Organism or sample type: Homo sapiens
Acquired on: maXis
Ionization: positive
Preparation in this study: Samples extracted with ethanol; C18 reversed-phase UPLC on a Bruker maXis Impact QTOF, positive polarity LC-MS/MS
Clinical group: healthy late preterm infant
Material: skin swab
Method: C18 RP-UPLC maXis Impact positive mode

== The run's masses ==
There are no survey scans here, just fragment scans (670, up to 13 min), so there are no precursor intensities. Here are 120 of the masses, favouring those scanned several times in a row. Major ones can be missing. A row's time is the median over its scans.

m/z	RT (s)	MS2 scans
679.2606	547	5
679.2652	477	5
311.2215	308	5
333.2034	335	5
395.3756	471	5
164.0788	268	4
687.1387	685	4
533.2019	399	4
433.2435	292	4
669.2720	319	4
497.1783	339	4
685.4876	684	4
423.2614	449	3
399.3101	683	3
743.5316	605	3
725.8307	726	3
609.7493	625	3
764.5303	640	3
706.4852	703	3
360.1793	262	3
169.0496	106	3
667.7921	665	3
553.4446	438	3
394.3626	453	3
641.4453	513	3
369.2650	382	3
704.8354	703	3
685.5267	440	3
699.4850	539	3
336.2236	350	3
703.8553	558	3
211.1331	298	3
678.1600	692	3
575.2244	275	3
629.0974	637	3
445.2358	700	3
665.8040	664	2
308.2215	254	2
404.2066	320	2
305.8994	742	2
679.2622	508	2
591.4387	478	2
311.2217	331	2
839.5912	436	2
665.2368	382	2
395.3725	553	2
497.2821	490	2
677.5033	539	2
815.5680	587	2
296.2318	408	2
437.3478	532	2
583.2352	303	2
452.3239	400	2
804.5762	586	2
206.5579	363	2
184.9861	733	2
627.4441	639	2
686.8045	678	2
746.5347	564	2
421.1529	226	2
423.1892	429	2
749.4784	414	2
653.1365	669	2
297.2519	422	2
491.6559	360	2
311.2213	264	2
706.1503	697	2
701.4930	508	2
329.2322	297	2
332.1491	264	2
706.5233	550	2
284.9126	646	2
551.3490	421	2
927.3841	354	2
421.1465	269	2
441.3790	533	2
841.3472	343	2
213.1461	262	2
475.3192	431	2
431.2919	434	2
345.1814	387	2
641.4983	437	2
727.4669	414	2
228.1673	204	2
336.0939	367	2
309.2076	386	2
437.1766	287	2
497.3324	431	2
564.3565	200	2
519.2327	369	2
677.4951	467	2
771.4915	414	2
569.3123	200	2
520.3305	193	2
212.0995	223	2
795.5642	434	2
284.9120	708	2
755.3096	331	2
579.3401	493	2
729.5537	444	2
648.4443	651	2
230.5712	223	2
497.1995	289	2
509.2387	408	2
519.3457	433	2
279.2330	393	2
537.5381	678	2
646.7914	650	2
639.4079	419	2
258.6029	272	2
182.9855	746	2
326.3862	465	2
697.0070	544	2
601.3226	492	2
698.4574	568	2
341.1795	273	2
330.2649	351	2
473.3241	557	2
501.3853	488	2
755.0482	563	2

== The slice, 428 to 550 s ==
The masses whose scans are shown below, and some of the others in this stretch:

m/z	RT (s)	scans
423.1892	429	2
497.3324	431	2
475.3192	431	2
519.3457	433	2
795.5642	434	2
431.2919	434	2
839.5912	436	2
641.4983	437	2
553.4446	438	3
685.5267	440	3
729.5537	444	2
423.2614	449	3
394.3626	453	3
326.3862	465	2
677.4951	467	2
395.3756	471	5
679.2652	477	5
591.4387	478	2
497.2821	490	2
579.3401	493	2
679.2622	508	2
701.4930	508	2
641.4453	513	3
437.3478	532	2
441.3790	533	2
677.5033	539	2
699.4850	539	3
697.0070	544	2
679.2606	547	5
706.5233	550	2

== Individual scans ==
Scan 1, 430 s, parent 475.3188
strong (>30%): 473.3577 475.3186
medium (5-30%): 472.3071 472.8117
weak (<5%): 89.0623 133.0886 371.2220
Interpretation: Tentative composition C27H43N2O5+. The call may need more than this one scan. Much of the strong signal is not assigned to this ion.

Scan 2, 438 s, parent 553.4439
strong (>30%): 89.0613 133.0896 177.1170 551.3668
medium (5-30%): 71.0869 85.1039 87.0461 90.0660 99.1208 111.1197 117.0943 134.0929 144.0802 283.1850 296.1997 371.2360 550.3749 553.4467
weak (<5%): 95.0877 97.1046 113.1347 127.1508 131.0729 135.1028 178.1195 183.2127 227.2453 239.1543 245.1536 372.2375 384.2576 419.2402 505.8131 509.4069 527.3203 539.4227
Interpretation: Tentative composition C28H61N2O8+. Another ion of the same compound would help confirm this. Estimated probability 0.88.
Assigned peaks:
  553.4467 = C28H61N2O8+ precursor
  384.2576 = C17H38NO8+ loss of C11H23N
  371.2360 = C15H35N2O8+ loss of C13H26
  296.1997 = C20H26NO+
  283.1850 = C11H27N2O6+
  239.1543 = C16H19N2+
  144.0802 = C10H10N+
  87.0461 = C4H7O2+
  71.0869 = C5H11+

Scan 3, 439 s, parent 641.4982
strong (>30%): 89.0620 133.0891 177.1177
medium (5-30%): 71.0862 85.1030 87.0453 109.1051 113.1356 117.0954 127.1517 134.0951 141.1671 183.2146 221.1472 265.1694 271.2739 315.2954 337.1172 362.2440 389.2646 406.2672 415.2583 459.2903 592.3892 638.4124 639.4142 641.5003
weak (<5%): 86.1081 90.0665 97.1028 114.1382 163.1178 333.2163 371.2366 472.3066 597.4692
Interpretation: Small ions: 87.0453 C4H7O2+, 85.1030 C6H13+, 71.0862 C5H11+.

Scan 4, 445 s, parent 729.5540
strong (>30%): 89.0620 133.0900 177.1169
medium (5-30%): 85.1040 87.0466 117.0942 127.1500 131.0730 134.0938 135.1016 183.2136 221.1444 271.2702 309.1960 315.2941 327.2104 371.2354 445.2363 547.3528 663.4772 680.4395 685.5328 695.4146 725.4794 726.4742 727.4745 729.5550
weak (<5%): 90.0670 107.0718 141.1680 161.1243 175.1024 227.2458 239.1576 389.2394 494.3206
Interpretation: Small ions: 135.1016 C6H15O3+, 127.1500 C9H19+.

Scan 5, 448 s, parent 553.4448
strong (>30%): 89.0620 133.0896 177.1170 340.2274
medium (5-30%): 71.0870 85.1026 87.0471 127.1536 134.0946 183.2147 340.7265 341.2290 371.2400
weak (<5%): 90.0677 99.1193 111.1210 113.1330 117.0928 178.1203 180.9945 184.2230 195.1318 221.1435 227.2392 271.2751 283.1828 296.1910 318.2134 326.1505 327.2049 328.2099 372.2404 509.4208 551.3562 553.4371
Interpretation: Tentative composition C28H61N2O8+. Another ion of the same compound would help confirm this. Estimated probability 0.87.
Assigned peaks:
  553.4371 = C28H61N2O8+ precursor
  371.2400 = C15H35N2O8+ loss of C13H26
  327.2049 = C14H31O8+
  113.1330 = C8H17+
  85.1026 = C6H13+
  71.0870 = C5H11+

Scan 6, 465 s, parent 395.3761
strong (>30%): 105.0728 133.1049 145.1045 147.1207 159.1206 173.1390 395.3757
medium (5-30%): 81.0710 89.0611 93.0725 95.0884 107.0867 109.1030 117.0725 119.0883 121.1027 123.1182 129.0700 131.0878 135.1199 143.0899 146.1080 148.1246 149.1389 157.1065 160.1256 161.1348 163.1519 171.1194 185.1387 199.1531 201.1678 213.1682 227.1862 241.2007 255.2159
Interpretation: Small ions: 149.1389 C5H17N4O+, 123.1182 C9H15+, 121.1027 C9H13+, 109.1030 C8H13+, 107.0867 C8H11+, 89.0611 C4H9O2+, 81.0710 C6H9+.

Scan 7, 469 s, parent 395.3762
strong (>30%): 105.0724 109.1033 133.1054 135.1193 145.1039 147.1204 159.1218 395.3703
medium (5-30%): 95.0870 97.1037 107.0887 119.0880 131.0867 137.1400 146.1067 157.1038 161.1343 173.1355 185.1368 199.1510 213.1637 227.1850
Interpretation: Small ions: 109.1033 C8H13+, 95.0870 C7H11+.

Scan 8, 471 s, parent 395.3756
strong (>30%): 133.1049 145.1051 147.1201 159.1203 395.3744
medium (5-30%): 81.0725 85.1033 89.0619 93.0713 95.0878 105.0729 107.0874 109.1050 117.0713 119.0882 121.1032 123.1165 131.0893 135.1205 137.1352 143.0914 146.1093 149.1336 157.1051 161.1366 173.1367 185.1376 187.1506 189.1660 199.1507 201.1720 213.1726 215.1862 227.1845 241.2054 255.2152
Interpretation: Small ions: 149.1336 C11H17+, 121.1032 C9H13+, 107.0874 C8H11+, 93.0713 C7H9+.

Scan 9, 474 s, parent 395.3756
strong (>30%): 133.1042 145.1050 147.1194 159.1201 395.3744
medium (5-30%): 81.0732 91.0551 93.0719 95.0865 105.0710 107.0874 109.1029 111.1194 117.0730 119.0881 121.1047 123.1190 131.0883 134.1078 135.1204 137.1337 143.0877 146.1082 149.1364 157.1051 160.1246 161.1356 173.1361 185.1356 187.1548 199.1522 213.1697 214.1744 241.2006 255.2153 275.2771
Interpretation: Small ions: 137.1337 C10H17+, 109.1029 C8H13+, 107.0874 C8H11+, 95.0865 C7H11+, 93.0719 C7H9+.

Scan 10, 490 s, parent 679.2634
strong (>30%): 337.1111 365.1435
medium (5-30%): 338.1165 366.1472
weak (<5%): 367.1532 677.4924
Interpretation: Tentative formulas, best first: C33H43O15+ 0.21.

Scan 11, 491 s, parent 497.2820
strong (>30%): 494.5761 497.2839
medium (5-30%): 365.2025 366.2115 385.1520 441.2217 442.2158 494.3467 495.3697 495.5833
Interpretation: The ion is C28H43NaO4P+. Another ion of the same compound would help confirm this.

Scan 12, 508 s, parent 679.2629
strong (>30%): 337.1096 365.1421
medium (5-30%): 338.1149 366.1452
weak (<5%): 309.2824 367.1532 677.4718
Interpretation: Tentative formulas, best first: C33H43O15+ 0.31.

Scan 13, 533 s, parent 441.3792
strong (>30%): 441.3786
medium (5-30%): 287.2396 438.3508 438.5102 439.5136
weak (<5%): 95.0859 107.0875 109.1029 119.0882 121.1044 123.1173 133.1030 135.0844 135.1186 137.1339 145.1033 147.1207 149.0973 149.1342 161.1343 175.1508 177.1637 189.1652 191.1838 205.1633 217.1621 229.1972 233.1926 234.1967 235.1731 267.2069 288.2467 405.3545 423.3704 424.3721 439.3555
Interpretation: Mass differences fit H2O to 423.3704. Small ions: 149.1342 C11H17+, 137.1339 C10H17+, 135.1186 C10H15+, 109.1029 C8H13+, 107.0875 C8H11+.

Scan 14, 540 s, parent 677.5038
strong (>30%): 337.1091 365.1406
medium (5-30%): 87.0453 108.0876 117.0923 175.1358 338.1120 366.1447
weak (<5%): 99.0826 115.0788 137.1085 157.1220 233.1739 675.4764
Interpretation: Tentative composition C37H70N2NaO7+. A better scan would help confirm this.

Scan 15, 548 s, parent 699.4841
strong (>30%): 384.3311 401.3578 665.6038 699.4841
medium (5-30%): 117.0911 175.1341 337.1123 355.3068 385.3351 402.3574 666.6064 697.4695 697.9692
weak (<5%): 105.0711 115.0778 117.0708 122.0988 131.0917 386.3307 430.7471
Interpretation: A weak lead: PC 30:4, C38H68NO8P, [M+H]+. The selected precursor is its M+1 isotope peak. Estimated probability 0.65.

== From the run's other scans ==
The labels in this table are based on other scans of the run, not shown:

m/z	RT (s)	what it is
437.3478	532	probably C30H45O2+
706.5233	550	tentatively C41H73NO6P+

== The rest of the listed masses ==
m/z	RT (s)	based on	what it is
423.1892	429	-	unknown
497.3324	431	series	probably a PEG-type polymer or detergent, one of a series with steps of C2H4O
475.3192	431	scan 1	tentatively C27H43N2O5+ (the spectrum may be mixed)
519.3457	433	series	probably a PEG-type polymer or detergent, one of a series with steps of C2H4O
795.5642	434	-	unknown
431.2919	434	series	probably a PEG-type polymer or detergent, one of a series with steps of C2H4O
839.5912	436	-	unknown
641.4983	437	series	probably a PEG-type polymer or detergent, one of a series with steps of C2H4O
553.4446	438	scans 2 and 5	tentatively C28H61N2O8+
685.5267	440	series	probably a PEG-type polymer or detergent, one of a series with steps of C2H4O
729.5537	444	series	probably a PEG-type polymer or detergent, one of a series with steps of C2H4O
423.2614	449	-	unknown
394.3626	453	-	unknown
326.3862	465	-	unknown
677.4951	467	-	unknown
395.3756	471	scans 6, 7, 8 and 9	unknown
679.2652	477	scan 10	unknown
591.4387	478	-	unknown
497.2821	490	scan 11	probably C28H43NaO4P+
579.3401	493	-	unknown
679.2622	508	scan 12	unknown
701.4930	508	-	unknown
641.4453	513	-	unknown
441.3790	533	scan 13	unknown
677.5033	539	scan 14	tentatively C37H70N2NaO7+
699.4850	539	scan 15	perhaps an isotope peak of C38H69NO8P+
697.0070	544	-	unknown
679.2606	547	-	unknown